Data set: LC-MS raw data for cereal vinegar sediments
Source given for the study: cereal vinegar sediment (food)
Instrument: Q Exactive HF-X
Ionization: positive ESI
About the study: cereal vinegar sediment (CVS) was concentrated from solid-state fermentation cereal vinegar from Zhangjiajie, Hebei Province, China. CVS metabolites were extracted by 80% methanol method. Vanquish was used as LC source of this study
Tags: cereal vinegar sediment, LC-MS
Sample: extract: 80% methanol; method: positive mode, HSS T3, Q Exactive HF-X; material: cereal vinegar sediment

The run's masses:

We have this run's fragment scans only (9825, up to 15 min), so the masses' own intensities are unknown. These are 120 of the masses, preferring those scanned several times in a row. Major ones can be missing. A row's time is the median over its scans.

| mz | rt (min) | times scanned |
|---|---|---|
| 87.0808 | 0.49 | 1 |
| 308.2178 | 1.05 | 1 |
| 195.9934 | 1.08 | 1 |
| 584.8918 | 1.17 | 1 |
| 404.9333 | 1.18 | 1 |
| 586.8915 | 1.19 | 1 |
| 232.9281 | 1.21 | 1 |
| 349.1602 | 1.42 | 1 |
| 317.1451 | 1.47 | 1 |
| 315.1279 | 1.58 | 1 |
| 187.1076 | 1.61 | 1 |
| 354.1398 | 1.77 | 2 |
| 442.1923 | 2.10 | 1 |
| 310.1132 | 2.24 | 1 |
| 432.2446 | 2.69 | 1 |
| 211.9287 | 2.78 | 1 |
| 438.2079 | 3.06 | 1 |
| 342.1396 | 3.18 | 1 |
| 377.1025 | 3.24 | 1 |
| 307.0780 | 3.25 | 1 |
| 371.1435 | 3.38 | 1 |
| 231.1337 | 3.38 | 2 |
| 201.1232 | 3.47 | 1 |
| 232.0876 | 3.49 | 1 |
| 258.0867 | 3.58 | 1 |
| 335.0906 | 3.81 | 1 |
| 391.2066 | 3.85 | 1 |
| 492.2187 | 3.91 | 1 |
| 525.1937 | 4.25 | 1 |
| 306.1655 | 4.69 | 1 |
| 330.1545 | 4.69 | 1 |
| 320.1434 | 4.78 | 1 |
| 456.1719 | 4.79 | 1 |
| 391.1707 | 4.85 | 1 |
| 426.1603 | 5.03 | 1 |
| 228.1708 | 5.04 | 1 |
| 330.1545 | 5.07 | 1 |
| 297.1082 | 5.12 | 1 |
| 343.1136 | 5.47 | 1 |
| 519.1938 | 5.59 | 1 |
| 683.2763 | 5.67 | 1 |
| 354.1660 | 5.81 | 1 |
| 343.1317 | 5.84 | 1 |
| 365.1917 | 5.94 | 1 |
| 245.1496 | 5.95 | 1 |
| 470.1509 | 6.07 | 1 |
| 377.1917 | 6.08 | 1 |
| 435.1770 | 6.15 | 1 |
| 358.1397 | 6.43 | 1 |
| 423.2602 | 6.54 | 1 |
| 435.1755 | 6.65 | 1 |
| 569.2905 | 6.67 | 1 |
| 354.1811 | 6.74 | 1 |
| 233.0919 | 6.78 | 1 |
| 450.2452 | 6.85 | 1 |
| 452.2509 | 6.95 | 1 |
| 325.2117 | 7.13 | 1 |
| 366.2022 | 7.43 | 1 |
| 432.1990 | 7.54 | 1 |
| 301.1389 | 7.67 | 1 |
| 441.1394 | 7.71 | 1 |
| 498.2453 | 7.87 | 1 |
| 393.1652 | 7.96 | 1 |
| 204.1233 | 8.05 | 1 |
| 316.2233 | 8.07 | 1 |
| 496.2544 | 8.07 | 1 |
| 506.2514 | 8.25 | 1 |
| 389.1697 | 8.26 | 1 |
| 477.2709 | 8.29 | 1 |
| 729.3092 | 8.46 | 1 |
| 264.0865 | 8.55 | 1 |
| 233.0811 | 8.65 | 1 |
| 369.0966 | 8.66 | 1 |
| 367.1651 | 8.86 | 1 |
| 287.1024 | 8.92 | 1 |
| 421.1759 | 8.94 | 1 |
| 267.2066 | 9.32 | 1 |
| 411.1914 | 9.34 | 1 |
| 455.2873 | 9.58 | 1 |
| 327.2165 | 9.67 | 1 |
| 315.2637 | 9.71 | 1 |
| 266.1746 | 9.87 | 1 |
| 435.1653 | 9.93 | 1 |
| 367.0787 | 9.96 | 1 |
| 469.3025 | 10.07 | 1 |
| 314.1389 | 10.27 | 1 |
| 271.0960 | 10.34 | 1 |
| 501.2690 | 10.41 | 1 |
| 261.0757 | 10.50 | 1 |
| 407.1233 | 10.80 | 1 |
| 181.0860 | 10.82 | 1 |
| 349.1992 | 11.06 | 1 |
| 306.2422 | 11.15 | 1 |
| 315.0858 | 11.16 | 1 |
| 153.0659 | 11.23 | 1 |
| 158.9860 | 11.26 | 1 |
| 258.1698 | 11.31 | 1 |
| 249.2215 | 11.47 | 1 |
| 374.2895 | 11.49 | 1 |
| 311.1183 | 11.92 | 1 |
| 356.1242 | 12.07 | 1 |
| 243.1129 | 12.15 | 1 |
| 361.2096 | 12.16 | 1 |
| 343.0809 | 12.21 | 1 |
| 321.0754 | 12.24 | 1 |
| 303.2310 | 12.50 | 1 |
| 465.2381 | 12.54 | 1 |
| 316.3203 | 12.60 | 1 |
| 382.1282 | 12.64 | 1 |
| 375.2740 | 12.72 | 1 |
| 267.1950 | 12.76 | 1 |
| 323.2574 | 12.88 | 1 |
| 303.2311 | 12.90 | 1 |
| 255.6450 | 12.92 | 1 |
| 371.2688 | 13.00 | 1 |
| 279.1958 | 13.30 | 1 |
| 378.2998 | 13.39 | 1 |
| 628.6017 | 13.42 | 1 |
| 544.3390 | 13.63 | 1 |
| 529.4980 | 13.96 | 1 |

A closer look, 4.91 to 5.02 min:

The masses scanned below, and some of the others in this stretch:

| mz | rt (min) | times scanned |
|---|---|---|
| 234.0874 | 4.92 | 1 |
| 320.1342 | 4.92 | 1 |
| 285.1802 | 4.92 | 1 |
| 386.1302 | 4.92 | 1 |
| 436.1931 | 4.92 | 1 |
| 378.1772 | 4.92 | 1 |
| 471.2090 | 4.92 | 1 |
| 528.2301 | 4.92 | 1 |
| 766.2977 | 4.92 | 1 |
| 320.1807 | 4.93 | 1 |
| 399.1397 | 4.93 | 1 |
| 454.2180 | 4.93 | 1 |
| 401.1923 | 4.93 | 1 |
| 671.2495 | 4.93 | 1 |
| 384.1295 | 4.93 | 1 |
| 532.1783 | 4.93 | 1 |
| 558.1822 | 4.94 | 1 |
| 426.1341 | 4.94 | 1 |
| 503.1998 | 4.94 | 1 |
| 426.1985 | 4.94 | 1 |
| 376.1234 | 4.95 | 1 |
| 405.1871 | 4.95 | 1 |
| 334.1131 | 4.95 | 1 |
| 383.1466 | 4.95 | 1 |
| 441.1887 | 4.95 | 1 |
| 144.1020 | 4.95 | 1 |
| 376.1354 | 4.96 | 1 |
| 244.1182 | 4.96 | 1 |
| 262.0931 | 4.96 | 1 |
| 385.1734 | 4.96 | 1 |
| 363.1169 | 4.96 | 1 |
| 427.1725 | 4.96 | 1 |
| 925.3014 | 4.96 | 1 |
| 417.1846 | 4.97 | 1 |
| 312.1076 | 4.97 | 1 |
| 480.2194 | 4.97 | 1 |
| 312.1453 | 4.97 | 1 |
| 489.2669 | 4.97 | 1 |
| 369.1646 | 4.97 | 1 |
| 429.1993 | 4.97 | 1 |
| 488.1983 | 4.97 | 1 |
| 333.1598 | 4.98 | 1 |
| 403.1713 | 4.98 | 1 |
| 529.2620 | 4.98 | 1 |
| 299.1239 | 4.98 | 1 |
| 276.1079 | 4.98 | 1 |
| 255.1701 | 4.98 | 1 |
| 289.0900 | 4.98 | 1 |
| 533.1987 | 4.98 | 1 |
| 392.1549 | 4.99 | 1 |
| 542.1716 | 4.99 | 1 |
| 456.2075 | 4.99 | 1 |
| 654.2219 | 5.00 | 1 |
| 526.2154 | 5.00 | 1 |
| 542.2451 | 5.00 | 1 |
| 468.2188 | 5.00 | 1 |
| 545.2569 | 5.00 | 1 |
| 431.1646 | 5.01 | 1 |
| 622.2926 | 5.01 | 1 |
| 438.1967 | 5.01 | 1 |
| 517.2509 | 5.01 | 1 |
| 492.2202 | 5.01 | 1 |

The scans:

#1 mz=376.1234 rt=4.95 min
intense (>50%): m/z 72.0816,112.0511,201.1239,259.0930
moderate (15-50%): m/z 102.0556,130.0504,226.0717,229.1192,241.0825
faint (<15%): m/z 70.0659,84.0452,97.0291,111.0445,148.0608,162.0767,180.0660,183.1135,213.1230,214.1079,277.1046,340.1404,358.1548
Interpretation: Fragments with one fitting formula: 130.0504 C5H8NO3+, 112.0511 C4H6N3O+, 102.0556 C4H8NO2+, 97.0291 C5H5O2+, 84.0452 C4H6NO+, 72.0816 C4H10N+.

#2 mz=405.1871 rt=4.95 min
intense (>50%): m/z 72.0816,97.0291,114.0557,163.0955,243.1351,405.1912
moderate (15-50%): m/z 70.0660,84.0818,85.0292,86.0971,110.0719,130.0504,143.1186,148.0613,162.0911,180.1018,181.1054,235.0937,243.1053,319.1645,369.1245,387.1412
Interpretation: Neutral losses: C6H10O5 to 243.1351. Fragments with one fitting formula: 148.0613 C5H10NO4+, 143.1186 C7H15N2O+, 130.0504 C5H8NO3+, 114.0557 C5H8NO2+, 110.0719 C5H8N3+, 97.0291 C5H5O2+, 86.0971 C5H12N+, 85.0292 C4H5O2+, 72.0816 C4H10N+, 70.0660 C4H8N+.

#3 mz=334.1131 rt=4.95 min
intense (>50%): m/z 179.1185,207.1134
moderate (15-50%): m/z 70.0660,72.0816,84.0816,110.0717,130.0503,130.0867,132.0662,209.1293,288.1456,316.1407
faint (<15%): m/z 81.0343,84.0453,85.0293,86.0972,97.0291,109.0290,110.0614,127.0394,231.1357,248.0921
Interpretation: Fragments with one fitting formula: 132.0662 C5H10NO3+, 130.0867 C6H12NO2+, 130.0503 C5H8NO3+, 127.0394 C6H7O3+, 110.0717 C5H8N3+, 109.0290 C6H5O2+, 97.0291 C5H5O2+, 86.0972 C5H12N+, 85.0293 C4H5O2+, 84.0816 C5H10N+, 84.0453 C4H6NO+, 81.0343 C5H5O+, 72.0816 C4H10N+, 70.0660 C4H8N+.

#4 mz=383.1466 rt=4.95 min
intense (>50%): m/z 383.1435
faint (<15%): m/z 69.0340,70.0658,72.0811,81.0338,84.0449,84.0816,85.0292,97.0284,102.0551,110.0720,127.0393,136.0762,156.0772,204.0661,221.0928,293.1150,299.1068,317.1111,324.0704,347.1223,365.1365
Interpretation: Formula candidates: C18H19N6O4+, score 0.15. Fragments with one fitting formula: 156.0772 C6H10N3O2+, 136.0762 C8H10NO+, 127.0393 C6H7O3+, 110.0720 C5H8N3+, 102.0551 C4H8NO2+, 85.0292 C4H5O2+, 84.0816 C5H10N+, 84.0449 C4H6NO+, 81.0338 C5H5O+, 72.0811 C4H10N+, 70.0658 C4H8N+, 69.0340 C4H5O+.

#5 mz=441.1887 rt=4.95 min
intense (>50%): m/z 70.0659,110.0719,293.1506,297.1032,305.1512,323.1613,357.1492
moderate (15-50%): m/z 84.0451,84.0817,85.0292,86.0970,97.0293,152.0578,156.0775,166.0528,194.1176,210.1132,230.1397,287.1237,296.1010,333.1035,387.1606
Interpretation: Fragments with one fitting formula: 156.0775 C6H10N3O2+, 110.0719 C5H8N3+, 97.0293 C5H5O2+, 86.0970 C5H12N+, 85.0292 C4H5O2+, 84.0817 C5H10N+, 84.0451 C4H6NO+, 70.0659 C4H8N+.

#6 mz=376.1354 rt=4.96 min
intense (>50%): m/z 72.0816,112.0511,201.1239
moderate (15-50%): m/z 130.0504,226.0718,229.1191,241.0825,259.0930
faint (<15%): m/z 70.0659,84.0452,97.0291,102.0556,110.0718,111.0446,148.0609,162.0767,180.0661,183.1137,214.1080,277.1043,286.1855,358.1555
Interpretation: Formula candidates: C14H22N3O9+, score 0.45. Fragments with one fitting formula: 130.0504 C5H8NO3+, 112.0511 C4H6N3O+, 102.0556 C4H8NO2+, 97.0291 C5H5O2+, 84.0452 C4H6NO+, 72.0816 C4H10N+.

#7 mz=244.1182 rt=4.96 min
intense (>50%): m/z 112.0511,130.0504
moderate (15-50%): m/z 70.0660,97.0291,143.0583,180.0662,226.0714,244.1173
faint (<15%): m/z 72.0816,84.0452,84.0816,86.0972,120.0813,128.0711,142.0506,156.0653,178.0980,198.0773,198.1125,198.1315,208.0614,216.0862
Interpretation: Likely formula C11H17NO5 ([M+H]+, ion C11H18NO5+). Class: Carboxylic acids and derivatives.
Peak formulas, by exact mass: 70.0660: C4H8N+ (C7H10O5 lost); 72.0816: C4H10N+ (C7H8O5 lost); 84.0452: C4H6NO+ (C7H12O4 lost); 84.0816: C5H10N+ (C6H8O5 lost); 86.0972: C5H12N+ (C6H6O5 lost); 97.0291: C5H5O2+ (C6H13NO3 lost); 120.0813: C8H10N+ (C3H8O5 lost); 128.0711: C6H10NO2+ (C5H8O3 lost); 130.0504: C5H8NO3+ (C6H10O2 lost); 142.0506: C6H8NO3+ (C5H10O2 lost); 156.0653: C7H10NO3+ (C4H8O2 lost); 180.0662: C9H10NO3+; 198.0773: C9H12NO4+ (C2H6O lost); 198.1125: C10H16NO3+ (CH2O2 lost); 244.1173: C11H18NO5+ precursor

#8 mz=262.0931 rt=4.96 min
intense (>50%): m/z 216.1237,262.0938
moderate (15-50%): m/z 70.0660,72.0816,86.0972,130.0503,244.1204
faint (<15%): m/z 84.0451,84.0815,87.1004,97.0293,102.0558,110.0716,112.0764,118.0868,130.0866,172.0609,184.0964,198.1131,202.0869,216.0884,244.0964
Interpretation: Tentative composition C10H16NO7+.
Peak formulas, by exact mass: 70.0660: C4H8N+ (C6H8O7 lost); 72.0816: C4H10N+ (C6H6O7 lost); 84.0451: C4H6NO+ (C6H10O6 lost); 84.0815: C5H10N+ (C5H6O7 lost); 86.0972: C5H12N+ (C5H4O7 lost); 97.0293: C5H5O2+ (C5H11NO5 lost); 102.0558: C4H8NO2+ (C6H8O5 lost); 112.0764: C6H10NO+ (C4H6O6 lost); 118.0868: C5H12NO2+ (C5H4O5 lost); 130.0503: C5H8NO3+ (C5H8O4 lost); 130.0866: C6H12NO2+ (C4H4O5 lost); 172.0609: C7H10NO4+ (C3H6O3 lost); 216.0884: C9H14NO5+ (CH2O2 lost); 262.0938: C10H16NO7+ precursor

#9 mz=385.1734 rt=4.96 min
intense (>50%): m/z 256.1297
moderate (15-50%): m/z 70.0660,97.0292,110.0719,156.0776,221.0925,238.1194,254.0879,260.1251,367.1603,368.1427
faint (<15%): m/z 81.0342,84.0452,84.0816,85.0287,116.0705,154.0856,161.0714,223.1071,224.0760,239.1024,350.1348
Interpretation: Fragments with one fitting formula: 156.0776 C6H10N3O2+, 116.0705 C5H10NO2+, 110.0719 C5H8N3+, 97.0292 C5H5O2+, 85.0287 C4H5O2+, 84.0816 C5H10N+, 84.0452 C4H6NO+, 81.0342 C5H5O+, 70.0660 C4H8N+.

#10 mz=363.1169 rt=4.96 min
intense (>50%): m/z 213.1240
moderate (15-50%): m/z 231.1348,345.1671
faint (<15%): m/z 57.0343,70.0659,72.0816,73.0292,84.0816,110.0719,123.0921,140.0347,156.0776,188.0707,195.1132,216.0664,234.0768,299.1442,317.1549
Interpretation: Fragments with one fitting formula: 140.0347 C6H6NO3+, 123.0921 C7H11N2+, 73.0292 C3H5O2+, 70.0659 C4H8N+.

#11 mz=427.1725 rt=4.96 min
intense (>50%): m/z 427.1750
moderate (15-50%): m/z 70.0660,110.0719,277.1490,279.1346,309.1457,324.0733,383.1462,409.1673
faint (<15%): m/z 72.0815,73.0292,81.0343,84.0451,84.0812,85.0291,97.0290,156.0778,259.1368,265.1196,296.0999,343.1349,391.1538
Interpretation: Neutral losses: 2 H2O to 391.1538. Fragments with one fitting formula: 156.0778 C6H10N3O2+, 110.0719 C5H8N3+, 97.0290 C5H5O2+, 85.0291 C4H5O2+, 84.0812 C5H10N+, 84.0451 C4H6NO+, 81.0343 C5H5O+, 73.0292 C3H5O2+, 72.0815 C4H10N+, 70.0660 C4H8N+.

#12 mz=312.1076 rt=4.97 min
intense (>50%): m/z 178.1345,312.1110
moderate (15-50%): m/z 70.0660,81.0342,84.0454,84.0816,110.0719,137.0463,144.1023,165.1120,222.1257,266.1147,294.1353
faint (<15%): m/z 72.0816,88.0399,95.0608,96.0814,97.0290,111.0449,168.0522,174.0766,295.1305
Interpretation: Tentative composition C14H18NO7+. This ion alone may not settle the call.
Peak formulas, by exact mass: 70.0660: C4H8N+; 72.0816: C4H10N+; 81.0342: C5H5O+; 84.0454: C4H6NO+; 84.0816: C5H10N+; 88.0399: C3H6NO2+; 96.0814: C6H10N+; 97.0290: C5H5O2+; 111.0449: C6H7O2+; 144.1023: C7H14NO2+ (C7H4O5 lost); 174.0766: C7H12NO4+ (C7H6O3 lost); 222.1257: C13H18O3+•; 312.1110: C14H18NO7+ precursor

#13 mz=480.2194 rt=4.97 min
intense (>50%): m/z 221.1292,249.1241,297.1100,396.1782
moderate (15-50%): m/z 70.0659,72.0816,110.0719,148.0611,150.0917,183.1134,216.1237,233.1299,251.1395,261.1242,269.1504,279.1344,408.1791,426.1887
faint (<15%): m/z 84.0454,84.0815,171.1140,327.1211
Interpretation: Neutral losses: 3 H2O to 426.1887. Fragments with one fitting formula: 171.1140 C8H15N2O2+, 150.0917 C9H12NO+, 148.0611 C5H10NO4+, 110.0719 C5H8N3+, 84.0815 C5H10N+, 84.0454 C4H6NO+, 72.0816 C4H10N+, 70.0659 C4H8N+.

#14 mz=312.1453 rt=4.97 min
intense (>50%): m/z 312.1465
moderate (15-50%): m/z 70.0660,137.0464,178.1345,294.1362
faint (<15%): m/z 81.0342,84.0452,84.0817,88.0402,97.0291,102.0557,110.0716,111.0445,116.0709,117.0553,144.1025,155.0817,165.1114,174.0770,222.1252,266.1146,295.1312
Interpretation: Level 4: C16H18N5O2+.
Peak formulas, by exact mass: 70.0660: C4H8N+; 81.0342: C5H5O+; 84.0452: C4H6NO+; 84.0817: C5H10N+; 88.0402: C3H6NO2+; 97.0291: C5H5O2+; 102.0557: C4H8NO2+; 110.0716: C5H8N3+; 111.0445: C6H7O2+; 116.0709: C5H10NO2+ (C11H8N4 lost); 137.0464: C5H5N4O+ (C11H13NO lost); 155.0817: C7H11N2O2+ (C9H7N3 lost); 294.1362: C16H16N5O+ (H2O lost); 312.1465: C16H18N5O2+ precursor

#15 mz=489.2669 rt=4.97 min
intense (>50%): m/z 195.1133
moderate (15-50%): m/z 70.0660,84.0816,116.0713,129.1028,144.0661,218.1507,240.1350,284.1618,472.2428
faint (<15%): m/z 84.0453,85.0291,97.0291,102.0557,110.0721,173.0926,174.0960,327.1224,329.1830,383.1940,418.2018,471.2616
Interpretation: Likely formula C20H36N6O8 ([M+H]+, ion C20H37N6O8+). Class: Carboxylic acids and derivatives.
Peak formulas, by exact mass: 70.0660: C4H8N+; 84.0453: C4H6NO+; 84.0816: C5H10N+; 85.0291: C4H5O2+; 97.0291: C5H5O2+; 102.0557: C4H8NO2+; 110.0721: C5H8N3+; 116.0713: C5H10NO2+; 129.1028: C6H13N2O+; 144.0661: C6H10NO3+; 173.0926: C7H13N2O3+; 195.1133: C10H15N2O2+; 218.1507: C9H20N3O3+; 240.1350: C11H18N3O3+; 284.1618: C13H22N3O4+; 329.1830: C14H25N4O5+ (C6H12N2O3 lost); 383.1940: C17H27N4O6+ (C3H10N2O2 lost); 472.2428: C20H34N5O8+ (NH3 lost)

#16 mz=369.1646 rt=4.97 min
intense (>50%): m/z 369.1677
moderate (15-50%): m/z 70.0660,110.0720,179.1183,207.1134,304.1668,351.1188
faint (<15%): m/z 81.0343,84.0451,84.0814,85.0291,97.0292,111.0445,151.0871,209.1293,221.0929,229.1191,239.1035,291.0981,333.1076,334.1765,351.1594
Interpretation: Tentative composition C17H25N2O7+. This spectrum alone may not be enough to confirm it.
Peak formulas, by exact mass: 70.0660: C4H8N+; 81.0343: C5H5O+; 84.0451: C4H6NO+; 84.0814: C5H10N+; 85.0291: C4H5O2+; 97.0292: C5H5O2+; 111.0445: C6H7O2+; 151.0871: C8H11N2O+; 179.1183: C10H15N2O+ (C7H10O6 lost); 207.1134: C11H15N2O2+ (C6H10O5 lost); 209.1293: C11H17N2O2+ (C6H8O5 lost); 221.0929: C11H13N2O3+ (C6H12O4 lost); 229.1191: C10H17N2O4+ (C7H8O3 lost); 239.1035: C11H15N2O4+ (C6H10O3 lost); 291.0981: C14H15N2O5+; 369.1677: C17H25N2O7+ precursor

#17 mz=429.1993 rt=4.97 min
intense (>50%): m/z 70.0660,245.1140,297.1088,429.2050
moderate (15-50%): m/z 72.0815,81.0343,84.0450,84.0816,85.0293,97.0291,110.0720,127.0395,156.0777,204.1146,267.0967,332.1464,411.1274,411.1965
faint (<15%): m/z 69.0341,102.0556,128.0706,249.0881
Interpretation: Fragments with one fitting formula: 156.0777 C6H10N3O2+, 127.0395 C6H7O3+, 110.0720 C5H8N3+, 102.0556 C4H8NO2+, 97.0291 C5H5O2+, 85.0293 C4H5O2+, 84.0816 C5H10N+, 84.0450 C4H6NO+, 81.0343 C5H5O+, 72.0815 C4H10N+, 70.0660 C4H8N+, 69.0341 C4H5O+.

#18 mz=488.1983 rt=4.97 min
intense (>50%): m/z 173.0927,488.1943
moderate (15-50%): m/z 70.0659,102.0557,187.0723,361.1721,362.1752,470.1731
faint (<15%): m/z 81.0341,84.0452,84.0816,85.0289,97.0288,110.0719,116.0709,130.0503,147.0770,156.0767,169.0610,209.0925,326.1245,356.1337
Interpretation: Fragments with one fitting formula: 173.0927 C7H13N2O3+, 169.0610 C7H9N2O3+, 147.0770 C5H11N2O3+, 130.0503 C5H8NO3+, 116.0709 C5H10NO2+, 110.0719 C5H8N3+, 102.0557 C4H8NO2+, 97.0288 C5H5O2+, 85.0289 C4H5O2+, 84.0816 C5H10N+, 84.0452 C4H6NO+, 81.0341 C5H5O+, 70.0659 C4H8N+.

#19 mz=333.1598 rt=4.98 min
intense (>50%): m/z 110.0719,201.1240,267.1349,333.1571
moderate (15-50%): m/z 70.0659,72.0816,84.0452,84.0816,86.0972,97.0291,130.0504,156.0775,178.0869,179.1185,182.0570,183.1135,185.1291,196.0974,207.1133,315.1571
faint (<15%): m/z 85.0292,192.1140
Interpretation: Fragments with one fitting formula: 156.0775 C6H10N3O2+, 130.0504 C5H8NO3+, 110.0719 C5H8N3+, 97.0291 C5H5O2+, 86.0972 C5H12N+, 85.0292 C4H5O2+, 84.0816 C5H10N+, 84.0452 C4H6NO+, 72.0816 C4H10N+, 70.0659 C4H8N+.

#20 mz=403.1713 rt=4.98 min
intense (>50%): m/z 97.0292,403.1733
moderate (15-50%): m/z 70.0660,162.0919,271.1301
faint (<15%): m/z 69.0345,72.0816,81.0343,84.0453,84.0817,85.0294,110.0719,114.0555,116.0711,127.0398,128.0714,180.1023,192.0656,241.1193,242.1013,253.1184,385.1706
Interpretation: Tentative composition C17H27N2O9+. This ion alone may not settle the call.
Peak formulas, by exact mass: 69.0345: C4H5O+; 70.0660: C4H8N+; 72.0816: C4H10N+; 81.0343: C5H5O+; 84.0453: C4H6NO+; 84.0817: C5H10N+; 85.0294: C4H5O2+; 97.0292: C5H5O2+; 114.0555: C5H8NO2+; 116.0711: C5H10NO2+; 127.0398: C6H7O3+; 128.0714: C6H10NO2+; 162.0919: C10H12NO+; 180.1023: C10H14NO2+; 192.0656: C10H10NO3+; 241.1193: C11H17N2O4+ (C6H10O5 lost); 271.1301: C12H19N2O5+ (C5H8O4 lost); 403.1733: C17H27N2O9+ precursor

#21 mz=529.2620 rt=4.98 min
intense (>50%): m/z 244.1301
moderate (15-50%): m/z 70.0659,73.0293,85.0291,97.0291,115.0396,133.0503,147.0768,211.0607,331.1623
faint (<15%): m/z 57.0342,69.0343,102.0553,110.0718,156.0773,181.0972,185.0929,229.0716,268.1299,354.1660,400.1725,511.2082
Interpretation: Tentative composition C22H37N6O9+. This spectrum alone may not be enough to confirm it.
Peak formulas, by exact mass: 57.0342: C3H5O+; 69.0343: C4H5O+; 70.0659: C4H8N+; 73.0293: C3H5O2+; 85.0291: C4H5O2+; 97.0291: C5H5O2+; 102.0553: C4H8NO2+; 110.0718: C5H8N3+; 115.0396: C5H7O3+; 133.0503: C5H9O4+; 147.0768: C5H11N2O3+; 156.0773: C6H10N3O2+; 181.0972: C9H13N2O2+; 185.0929: C8H13N2O3+; 211.0607: C10H11O5+; 229.0716: C10H13O6+; 244.1301: C10H18N3O4+; 268.1299: C12H18N3O4+; 331.1623: C13H23N4O6+ (C9H14N2O3 lost); 400.1725: C17H26N3O8+ (C5H11N3O lost)

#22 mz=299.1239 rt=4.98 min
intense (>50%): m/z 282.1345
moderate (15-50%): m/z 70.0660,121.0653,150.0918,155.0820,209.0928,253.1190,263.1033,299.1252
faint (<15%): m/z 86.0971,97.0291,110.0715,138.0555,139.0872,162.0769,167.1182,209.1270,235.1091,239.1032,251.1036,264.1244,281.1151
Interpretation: Tentative composition C13H19N2O6+. This ion alone may not settle the call.
Peak formulas, by exact mass: 70.0660: C4H8N+; 86.0971: C5H12N+; 97.0291: C5H5O2+; 121.0653: C8H9O+ (C5H10N2O5 lost); 150.0918: C9H12NO+ (C4H7NO5 lost); 155.0820: C7H11N2O2+ (C6H8O4 lost); 162.0769: C6H12NO4+ (C7H7NO2 lost); 167.1182: C9H15N2O+ (C4H4O5 lost); 209.0928: C10H13N2O3+ (C3H6O3 lost); 235.1091: C12H15N2O3+ (CH2O2 + H2O lost); 239.1032: C11H15N2O4+ (C2H4O2 lost); 251.1036: C12H15N2O4+ (CH4O2 lost); 253.1190: C12H17N2O4+ (CH2O2 lost); 263.1033: C13H15N2O4+ (2 H2O lost); 281.1151: C13H17N2O5+ (H2O lost); 299.1252: C13H19N2O6+ precursor

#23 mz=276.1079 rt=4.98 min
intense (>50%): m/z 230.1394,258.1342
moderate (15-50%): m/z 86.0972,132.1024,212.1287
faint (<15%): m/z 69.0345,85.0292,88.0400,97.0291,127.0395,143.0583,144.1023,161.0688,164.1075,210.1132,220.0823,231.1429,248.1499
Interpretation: Tentative composition C11H18NO7+. This ion alone may not settle the call. Some main peaks are unassigned, so the spectrum may be mixed.

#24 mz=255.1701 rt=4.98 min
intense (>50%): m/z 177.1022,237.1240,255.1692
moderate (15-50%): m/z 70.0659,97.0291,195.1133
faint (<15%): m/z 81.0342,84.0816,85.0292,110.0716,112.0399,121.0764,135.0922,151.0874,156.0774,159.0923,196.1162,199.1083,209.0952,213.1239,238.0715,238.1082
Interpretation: Fragments with one fitting formula: 135.0922 C8H11N2+, 112.0399 C5H6NO2+, 97.0291 C5H5O2+, 85.0292 C4H5O2+, 81.0342 C5H5O+, 70.0659 C4H8N+.

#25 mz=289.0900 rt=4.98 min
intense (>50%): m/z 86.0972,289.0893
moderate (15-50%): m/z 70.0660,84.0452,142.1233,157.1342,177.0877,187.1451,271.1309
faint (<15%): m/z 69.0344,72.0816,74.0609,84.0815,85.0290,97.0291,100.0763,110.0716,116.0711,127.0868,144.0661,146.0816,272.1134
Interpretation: Fragments with one fitting formula: 146.0816 C6H12NO3+, 144.0661 C6H10NO3+, 127.0868 C6H11N2O+, 116.0711 C5H10NO2+, 110.0716 C5H8N3+, 100.0763 C5H10NO+, 97.0291 C5H5O2+, 86.0972 C5H12N+, 85.0290 C4H5O2+, 84.0815 C5H10N+, 84.0452 C4H6NO+, 74.0609 C3H8NO+, 72.0816 C4H10N+, 70.0660 C4H8N+, 69.0344 C4H5O+.

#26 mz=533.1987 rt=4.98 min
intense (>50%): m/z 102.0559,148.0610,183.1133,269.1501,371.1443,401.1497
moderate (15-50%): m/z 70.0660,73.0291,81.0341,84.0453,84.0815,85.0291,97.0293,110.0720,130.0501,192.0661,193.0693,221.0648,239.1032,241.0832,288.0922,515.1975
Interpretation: Fragments with one fitting formula: 130.0501 C5H8NO3+, 110.0720 C5H8N3+, 102.0559 C4H8NO2+, 97.0293 C5H5O2+, 85.0291 C4H5O2+, 84.0815 C5H10N+, 84.0453 C4H6NO+, 81.0341 C5H5O+, 73.0291 C3H5O2+, 70.0660 C4H8N+.

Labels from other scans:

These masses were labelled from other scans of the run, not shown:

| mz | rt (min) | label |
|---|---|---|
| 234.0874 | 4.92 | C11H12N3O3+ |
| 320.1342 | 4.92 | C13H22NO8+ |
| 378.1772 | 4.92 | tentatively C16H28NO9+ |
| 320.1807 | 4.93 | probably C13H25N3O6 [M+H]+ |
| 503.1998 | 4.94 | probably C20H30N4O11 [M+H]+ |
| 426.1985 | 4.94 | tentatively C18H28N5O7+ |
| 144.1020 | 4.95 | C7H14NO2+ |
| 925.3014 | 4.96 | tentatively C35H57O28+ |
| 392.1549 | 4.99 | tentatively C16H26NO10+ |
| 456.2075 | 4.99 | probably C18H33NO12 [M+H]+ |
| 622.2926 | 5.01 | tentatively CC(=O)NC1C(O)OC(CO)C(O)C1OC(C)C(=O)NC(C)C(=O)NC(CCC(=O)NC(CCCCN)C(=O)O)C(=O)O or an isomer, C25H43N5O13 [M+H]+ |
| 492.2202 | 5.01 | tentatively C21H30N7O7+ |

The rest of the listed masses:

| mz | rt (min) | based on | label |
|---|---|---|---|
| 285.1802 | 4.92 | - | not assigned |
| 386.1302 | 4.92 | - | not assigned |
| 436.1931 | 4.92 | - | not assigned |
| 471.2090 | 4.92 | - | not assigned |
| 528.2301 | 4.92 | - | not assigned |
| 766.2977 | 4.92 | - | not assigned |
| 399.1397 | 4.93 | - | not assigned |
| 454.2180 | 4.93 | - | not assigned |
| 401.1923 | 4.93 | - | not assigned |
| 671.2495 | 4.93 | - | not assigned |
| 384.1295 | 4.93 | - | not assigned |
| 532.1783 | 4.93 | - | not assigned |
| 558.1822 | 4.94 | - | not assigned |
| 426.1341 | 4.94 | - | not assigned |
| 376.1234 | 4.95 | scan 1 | not assigned |
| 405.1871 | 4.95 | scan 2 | not assigned |
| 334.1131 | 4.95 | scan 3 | not assigned |
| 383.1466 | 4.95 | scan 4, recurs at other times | not assigned (perhaps background, or a peak's tail) |
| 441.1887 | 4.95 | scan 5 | not assigned |
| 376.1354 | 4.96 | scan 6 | not assigned |
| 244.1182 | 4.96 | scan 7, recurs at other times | probably C11H17NO5 [M+H]+ (perhaps background, or a peak's tail) |
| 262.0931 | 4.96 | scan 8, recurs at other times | tentatively C10H16NO7+ (perhaps background, or a peak's tail) |
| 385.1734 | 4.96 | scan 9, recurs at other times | not assigned (perhaps background, or a peak's tail) |
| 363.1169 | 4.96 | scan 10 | not assigned |
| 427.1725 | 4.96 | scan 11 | not assigned |
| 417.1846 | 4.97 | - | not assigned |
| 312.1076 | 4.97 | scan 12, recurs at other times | tentatively C14H18NO7+ (perhaps background, or a peak's tail) |
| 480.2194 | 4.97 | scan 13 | not assigned |
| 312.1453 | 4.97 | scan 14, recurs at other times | C16H18N5O2+ (perhaps background, or a peak's tail) |
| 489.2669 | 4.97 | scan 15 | probably C20H36N6O8 [M+H]+ |
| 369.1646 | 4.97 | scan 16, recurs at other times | tentatively C17H25N2O7+ (perhaps background, or a peak's tail) |
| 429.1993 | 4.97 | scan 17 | not assigned |
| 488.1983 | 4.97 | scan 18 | not assigned |
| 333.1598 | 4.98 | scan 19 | not assigned |
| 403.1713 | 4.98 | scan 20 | tentatively C17H27N2O9+ |
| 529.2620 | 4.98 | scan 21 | tentatively C22H37N6O9+ |
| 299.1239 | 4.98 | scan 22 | tentatively C13H19N2O6+ |
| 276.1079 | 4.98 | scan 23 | tentatively C11H18NO7+ (the spectrum may be mixed) |
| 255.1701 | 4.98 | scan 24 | not assigned |
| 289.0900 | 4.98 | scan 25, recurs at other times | not assigned (perhaps background, or a peak's tail) |
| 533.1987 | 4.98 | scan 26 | not assigned |
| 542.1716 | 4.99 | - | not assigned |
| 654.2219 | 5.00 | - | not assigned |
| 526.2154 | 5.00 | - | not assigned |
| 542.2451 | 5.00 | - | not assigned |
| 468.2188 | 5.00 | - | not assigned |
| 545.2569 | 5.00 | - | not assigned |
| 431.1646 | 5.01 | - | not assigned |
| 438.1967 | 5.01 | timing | probably [M+H-H2O]+ of the molecule that gives 456.2075 (C18H33NO12) |
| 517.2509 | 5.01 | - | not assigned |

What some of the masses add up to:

- At 4.99 min, 2 masses probably come from one molecule, C18H33NO12: 456.2075 [M+H]+ and 438.1967 [M+H-H2O]+.